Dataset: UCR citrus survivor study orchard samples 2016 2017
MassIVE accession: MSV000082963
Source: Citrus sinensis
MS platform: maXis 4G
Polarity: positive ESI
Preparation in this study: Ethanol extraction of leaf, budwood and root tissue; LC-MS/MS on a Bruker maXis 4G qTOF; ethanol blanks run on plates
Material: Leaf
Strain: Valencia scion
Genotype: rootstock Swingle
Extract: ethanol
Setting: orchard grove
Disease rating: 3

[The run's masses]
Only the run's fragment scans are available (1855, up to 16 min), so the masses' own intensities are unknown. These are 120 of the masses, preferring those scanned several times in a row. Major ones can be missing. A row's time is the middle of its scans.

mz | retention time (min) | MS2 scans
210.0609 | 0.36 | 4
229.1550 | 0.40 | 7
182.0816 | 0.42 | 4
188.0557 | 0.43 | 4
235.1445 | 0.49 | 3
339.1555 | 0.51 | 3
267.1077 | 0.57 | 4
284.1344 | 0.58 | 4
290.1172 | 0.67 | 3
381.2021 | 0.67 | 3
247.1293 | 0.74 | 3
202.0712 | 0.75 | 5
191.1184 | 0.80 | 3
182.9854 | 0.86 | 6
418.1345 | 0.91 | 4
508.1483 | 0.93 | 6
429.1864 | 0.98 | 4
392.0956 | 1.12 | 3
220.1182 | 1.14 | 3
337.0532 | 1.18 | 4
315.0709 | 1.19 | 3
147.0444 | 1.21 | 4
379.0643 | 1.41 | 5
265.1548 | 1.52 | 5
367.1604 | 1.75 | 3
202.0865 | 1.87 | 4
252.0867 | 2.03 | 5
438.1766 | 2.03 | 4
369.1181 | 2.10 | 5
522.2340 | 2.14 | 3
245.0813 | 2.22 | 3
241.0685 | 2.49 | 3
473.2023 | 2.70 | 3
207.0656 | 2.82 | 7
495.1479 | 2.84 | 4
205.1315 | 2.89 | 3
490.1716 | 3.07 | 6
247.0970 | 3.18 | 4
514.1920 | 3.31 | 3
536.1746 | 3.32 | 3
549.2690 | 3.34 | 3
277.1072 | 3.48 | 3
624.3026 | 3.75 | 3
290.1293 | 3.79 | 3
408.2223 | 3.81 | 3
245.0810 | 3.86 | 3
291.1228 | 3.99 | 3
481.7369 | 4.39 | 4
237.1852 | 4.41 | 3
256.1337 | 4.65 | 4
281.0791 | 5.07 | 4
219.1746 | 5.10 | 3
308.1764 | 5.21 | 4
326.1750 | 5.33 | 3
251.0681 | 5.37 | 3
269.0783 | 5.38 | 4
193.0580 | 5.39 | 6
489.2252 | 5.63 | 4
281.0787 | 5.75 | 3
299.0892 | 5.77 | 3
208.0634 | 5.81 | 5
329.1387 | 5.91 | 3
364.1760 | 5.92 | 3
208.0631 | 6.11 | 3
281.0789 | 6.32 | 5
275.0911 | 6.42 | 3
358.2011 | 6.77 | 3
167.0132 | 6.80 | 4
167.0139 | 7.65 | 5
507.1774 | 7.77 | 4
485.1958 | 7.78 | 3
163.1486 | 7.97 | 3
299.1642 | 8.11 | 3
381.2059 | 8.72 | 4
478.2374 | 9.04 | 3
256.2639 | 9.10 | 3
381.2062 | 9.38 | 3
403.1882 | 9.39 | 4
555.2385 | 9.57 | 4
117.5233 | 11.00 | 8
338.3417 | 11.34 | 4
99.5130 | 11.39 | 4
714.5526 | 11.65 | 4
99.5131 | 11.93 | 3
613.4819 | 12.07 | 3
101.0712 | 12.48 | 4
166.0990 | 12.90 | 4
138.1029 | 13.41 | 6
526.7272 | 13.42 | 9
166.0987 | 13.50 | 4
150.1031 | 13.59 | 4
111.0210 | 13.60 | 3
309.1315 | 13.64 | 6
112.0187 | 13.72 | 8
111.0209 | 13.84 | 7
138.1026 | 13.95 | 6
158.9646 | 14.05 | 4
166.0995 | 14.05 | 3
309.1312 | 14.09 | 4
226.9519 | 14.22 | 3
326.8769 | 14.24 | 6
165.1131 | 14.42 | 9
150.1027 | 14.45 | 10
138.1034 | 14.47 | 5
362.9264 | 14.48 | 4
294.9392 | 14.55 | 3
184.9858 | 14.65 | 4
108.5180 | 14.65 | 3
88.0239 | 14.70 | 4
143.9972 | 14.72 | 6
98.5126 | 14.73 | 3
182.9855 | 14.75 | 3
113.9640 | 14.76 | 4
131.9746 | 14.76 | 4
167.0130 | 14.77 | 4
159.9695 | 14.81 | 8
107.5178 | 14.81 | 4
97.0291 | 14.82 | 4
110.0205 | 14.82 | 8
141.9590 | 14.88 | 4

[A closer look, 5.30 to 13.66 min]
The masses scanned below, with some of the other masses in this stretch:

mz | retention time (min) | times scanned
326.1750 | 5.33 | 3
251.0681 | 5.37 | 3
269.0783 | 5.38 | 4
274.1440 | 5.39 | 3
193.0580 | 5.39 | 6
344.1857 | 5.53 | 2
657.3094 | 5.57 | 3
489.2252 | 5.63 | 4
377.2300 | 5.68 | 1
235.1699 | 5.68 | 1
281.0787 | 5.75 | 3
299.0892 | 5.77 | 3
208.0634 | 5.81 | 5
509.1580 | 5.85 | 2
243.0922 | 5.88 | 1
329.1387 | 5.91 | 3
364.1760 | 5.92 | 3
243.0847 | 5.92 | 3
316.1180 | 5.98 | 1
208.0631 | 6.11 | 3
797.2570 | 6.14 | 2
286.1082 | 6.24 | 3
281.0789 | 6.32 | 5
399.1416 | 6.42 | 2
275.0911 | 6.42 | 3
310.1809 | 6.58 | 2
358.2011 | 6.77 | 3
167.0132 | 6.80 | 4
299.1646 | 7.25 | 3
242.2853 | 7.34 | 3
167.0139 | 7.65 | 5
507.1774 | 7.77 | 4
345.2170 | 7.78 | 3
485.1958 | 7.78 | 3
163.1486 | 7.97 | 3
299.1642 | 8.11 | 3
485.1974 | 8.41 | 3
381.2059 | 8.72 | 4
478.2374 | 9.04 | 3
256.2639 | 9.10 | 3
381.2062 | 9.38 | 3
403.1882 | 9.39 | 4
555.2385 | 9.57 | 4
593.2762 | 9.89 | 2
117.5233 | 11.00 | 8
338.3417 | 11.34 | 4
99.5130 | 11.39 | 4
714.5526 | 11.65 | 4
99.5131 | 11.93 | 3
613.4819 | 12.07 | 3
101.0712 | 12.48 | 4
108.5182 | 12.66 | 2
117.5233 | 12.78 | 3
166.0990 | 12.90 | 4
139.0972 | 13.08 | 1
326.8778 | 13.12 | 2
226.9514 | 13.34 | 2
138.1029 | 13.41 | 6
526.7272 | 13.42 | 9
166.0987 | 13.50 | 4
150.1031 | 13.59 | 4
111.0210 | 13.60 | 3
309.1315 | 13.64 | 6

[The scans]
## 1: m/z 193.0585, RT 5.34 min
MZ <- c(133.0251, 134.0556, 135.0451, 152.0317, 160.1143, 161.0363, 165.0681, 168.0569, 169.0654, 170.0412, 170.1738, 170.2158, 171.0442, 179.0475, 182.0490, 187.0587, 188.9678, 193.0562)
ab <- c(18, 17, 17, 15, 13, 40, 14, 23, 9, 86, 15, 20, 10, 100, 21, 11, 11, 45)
Reads as calcium adduct ion (CaC6H17O2S+).

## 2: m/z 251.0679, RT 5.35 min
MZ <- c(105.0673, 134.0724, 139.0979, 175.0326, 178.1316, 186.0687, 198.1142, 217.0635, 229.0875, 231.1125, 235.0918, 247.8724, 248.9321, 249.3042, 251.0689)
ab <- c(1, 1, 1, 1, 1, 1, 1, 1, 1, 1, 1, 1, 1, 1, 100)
Ion formula probably C14H12NaO3+. A better scan would help confirm this.

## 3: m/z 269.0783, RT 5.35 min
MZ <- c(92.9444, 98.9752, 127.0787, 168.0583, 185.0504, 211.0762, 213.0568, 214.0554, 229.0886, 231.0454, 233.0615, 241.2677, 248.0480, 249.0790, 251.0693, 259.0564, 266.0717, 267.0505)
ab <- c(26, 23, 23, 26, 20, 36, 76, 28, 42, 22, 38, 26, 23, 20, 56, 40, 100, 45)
Ion formula probably C14H14NaO4+. A better scan would help confirm this. Some main peaks are unassigned, so the spectrum may be mixed.

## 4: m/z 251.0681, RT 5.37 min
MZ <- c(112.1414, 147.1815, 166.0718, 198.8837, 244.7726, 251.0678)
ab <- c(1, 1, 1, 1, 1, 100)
Ion formula probably C14H12NaO3+. A better scan would help confirm this.

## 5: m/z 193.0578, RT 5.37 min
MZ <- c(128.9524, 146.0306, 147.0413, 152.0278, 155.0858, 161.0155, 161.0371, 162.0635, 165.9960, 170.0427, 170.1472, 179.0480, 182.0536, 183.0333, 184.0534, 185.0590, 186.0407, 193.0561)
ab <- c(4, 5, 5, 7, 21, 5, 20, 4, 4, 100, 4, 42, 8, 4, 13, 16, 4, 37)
Reads as calcium adduct ion (CaC6H17O2S+).

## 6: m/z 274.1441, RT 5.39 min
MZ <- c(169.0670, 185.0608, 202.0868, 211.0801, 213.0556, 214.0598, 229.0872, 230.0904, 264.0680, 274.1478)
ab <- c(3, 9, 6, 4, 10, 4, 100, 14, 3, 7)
Ion formula probably C16H20NO3+. A better scan would help confirm this.
Assigned peaks:
- m/z 185.0608 C12H9O2+ (C4H11NO lost)
- m/z 202.0868 C12H12NO2+ (C4H8O lost)
- m/z 229.0872 C14H13O3+ (C2H7N lost)

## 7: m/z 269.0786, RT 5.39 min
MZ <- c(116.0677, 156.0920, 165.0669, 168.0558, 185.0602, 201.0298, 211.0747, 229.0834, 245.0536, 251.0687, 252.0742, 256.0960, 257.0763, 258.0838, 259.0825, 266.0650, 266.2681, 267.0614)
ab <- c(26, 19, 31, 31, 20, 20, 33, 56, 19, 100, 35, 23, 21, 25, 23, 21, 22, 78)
Ion formula probably C14H14NaO4+.

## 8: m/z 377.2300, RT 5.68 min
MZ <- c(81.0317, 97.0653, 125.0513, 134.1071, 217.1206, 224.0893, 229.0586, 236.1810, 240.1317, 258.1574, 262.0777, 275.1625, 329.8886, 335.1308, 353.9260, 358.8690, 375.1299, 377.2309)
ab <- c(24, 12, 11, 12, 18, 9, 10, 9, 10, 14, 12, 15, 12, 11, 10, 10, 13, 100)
Ion formula probably C20H34NaO5+.

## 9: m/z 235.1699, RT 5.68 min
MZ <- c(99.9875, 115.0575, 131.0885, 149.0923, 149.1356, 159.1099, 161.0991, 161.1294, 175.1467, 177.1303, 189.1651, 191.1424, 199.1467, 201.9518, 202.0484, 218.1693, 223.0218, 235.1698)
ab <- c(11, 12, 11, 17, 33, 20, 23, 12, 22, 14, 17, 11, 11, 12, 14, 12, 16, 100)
Ion formula probably C15H23O2+. Some main peaks are unassigned, so the spectrum may be mixed.

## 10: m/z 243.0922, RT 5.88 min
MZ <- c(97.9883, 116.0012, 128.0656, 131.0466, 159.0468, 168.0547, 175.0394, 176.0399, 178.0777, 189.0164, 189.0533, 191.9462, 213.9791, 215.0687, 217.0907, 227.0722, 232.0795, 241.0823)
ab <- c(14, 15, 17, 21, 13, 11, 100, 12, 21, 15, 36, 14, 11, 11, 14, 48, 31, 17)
Unknown.

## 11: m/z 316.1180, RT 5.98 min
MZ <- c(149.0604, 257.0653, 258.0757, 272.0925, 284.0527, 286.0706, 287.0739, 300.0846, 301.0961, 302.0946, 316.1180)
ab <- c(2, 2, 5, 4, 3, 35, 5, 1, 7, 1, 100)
C17H18NO5+; most likely C17H17NO5 as [M+H]+. No structure assigned. Likely class: Quinolines and derivatives.
Assigned peaks:
- m/z 149.0604 C9H9O2+ (C8H9NO3 lost)
- m/z 258.0757 C14H12NO4+ (C3H6O lost)
- m/z 272.0925 C15H14NO4+ (C2H4O lost)
- m/z 286.0706 C15H12NO5+ (C2H6 lost)
- m/z 301.0961 C16H15NO5+•
- m/z 316.1180 C17H18NO5+ precursor

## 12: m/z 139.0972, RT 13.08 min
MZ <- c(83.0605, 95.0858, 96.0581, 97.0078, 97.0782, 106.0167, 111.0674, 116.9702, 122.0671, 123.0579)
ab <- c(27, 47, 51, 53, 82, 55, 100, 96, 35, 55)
Ion formula probably C6H11N4+. This spectrum alone may not be enough to confirm it.

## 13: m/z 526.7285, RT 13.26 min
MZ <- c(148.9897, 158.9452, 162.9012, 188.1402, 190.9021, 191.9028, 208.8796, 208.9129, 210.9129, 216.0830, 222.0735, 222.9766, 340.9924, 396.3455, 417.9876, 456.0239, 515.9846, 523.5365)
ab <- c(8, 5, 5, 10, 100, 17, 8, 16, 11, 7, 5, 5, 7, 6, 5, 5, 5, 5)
Likely inorganic or metal-containing ion.

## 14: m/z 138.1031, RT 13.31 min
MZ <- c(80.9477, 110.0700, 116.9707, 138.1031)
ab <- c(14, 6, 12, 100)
Composition C7H12N3+; not identified further. A better scan would help confirm this.

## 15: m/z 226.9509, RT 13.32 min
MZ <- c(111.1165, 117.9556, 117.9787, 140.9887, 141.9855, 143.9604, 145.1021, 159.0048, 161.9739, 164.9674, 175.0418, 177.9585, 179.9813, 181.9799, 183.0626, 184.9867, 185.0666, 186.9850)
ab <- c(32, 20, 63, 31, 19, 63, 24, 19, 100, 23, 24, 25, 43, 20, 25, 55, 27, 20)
Likely salt cluster ion. A better scan would help confirm this.

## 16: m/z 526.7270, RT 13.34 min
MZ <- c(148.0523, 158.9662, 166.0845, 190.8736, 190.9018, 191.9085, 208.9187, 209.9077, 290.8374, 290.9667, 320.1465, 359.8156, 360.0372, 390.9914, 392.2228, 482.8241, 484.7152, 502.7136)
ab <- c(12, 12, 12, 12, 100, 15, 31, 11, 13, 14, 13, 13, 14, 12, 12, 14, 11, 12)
Likely inorganic or metal-containing ion.

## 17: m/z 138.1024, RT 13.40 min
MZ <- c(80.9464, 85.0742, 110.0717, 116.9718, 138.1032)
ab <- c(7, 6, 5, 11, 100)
Ion formula probably C7H12N3+.

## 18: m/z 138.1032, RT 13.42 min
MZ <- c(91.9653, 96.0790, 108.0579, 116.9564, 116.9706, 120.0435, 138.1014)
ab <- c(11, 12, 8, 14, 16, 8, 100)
Ion formula probably C7H12N3+. A better scan would help confirm this.

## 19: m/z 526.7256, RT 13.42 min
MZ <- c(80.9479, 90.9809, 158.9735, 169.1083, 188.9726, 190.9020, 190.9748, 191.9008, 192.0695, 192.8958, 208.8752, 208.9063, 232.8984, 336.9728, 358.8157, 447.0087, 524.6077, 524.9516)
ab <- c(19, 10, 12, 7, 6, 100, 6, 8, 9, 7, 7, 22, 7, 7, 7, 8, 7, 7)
Likely inorganic or metal-containing ion.

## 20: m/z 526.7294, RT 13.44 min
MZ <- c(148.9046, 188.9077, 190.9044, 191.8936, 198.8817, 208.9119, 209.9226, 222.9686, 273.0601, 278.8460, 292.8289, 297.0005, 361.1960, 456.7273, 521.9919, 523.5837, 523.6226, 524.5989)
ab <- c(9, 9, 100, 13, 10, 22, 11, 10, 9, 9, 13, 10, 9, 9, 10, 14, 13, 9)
Likely inorganic or metal-containing ion.

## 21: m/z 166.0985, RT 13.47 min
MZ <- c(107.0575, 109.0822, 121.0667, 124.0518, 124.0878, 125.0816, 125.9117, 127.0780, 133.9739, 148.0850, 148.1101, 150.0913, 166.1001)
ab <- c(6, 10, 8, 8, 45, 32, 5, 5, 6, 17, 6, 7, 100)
Losses from the precursor: C2H2O to 124.0878, C3H6 to 124.0518.

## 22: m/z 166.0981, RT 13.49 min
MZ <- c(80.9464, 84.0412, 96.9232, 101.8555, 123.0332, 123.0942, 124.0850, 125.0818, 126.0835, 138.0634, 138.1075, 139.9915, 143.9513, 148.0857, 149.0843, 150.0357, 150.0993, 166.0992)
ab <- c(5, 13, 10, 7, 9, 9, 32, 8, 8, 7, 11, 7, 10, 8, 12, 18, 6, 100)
Composition C8H12N3O+; not identified further. A better scan would help confirm this.

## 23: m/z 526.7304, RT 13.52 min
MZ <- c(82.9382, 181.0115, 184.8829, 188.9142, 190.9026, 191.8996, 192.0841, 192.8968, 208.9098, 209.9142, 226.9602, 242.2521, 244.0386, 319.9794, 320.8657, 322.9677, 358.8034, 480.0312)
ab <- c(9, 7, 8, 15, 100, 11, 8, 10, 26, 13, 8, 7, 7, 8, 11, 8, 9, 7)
Likely inorganic or metal-containing ion.

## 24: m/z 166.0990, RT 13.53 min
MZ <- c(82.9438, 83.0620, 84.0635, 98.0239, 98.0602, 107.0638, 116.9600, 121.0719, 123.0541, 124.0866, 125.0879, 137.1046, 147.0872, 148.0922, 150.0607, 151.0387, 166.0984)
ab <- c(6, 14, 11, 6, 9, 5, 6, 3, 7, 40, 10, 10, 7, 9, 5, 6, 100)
By mass alone: 124.0866 C6H10N3+, 98.0602 C5H8NO+.

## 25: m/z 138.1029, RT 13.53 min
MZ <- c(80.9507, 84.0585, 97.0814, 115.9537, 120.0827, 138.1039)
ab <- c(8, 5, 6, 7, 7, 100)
Ion formula probably C7H12N3+.

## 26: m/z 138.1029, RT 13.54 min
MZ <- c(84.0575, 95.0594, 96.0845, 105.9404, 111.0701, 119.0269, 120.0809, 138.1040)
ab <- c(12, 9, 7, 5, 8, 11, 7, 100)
Ion formula probably C7H12N3+.

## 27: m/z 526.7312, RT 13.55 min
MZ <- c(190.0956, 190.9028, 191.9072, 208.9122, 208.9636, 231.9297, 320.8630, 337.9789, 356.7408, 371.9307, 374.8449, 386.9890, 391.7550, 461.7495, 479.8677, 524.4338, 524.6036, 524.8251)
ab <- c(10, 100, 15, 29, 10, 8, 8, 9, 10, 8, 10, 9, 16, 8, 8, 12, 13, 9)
Likely inorganic or metal-containing ion.

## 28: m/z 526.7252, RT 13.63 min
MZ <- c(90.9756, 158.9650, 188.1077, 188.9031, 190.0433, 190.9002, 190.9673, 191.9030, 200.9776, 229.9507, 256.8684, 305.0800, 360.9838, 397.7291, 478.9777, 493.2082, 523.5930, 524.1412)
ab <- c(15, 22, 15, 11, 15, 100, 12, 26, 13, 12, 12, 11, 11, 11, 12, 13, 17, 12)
Likely inorganic or metal-containing ion.

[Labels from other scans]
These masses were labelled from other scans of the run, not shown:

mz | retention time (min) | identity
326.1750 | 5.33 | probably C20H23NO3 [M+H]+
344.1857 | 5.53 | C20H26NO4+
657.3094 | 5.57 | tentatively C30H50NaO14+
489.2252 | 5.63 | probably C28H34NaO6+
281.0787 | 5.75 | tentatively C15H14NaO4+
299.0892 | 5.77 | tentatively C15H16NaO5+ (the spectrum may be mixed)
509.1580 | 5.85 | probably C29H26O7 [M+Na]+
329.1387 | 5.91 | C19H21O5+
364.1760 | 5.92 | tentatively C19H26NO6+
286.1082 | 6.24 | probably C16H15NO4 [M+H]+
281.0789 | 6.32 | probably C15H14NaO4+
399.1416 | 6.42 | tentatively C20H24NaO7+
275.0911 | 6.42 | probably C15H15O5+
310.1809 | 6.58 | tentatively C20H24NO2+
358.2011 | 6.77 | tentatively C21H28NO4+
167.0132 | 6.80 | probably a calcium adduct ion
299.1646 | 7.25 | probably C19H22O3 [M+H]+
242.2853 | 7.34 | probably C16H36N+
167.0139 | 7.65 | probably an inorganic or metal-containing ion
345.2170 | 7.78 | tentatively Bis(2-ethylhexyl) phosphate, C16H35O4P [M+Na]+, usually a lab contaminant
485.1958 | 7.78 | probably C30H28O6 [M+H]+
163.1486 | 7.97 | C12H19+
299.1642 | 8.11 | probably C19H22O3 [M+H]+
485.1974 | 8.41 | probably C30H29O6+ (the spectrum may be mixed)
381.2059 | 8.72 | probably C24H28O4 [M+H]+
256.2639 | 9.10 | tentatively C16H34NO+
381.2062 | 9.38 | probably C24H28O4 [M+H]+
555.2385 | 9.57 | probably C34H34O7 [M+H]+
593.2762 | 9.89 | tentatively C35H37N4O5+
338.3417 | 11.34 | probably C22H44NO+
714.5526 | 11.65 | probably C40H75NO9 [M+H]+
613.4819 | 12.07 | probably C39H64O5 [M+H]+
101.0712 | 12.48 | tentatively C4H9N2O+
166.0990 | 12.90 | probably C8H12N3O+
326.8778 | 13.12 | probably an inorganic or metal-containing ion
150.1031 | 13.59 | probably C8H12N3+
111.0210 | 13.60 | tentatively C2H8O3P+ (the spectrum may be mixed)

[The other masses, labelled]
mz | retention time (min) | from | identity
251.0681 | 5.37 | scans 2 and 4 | tentatively C14H12NaO3+
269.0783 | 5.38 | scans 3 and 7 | tentatively C14H14NaO4+ (the spectrum may be mixed)
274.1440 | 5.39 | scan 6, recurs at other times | tentatively C16H20NO3+ (perhaps background, or a peak's tail)
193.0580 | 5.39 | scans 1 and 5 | probably a calcium adduct ion
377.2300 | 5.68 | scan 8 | tentatively C20H34NaO5+
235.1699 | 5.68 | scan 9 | tentatively C15H23O2+ (the spectrum may be mixed)
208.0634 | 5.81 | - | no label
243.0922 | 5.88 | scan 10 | no label
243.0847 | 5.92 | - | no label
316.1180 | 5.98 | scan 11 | probably C17H17NO5 [M+H]+
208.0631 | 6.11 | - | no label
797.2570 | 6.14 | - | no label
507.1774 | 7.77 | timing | probably [M+Na]+ of the molecule that gives 485.1958 (C30H28O6)
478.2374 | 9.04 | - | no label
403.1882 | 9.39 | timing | probably [M+Na]+ of the molecule that gives 381.2062 (C24H28O4)
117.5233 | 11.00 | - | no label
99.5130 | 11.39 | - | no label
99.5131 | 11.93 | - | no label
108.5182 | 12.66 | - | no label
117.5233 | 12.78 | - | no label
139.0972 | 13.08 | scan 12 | tentatively C6H11N4+
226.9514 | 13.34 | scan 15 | probably a salt cluster ion
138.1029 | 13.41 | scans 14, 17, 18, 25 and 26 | probably C7H12N3+
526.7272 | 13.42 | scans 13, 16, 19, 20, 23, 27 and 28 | probably an inorganic or metal-containing ion
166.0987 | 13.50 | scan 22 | probably C8H12N3O+
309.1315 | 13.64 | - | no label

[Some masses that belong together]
- At 7.78 min, 2 masses probably come from one molecule, C30H28O6: 485.1958 [M+H]+ and 507.1774 [M+Na]+.
- At 9.38 min, 2 masses probably come from one molecule, C24H28O4: 381.2062 [M+H]+ and 403.1882 [M+Na]+.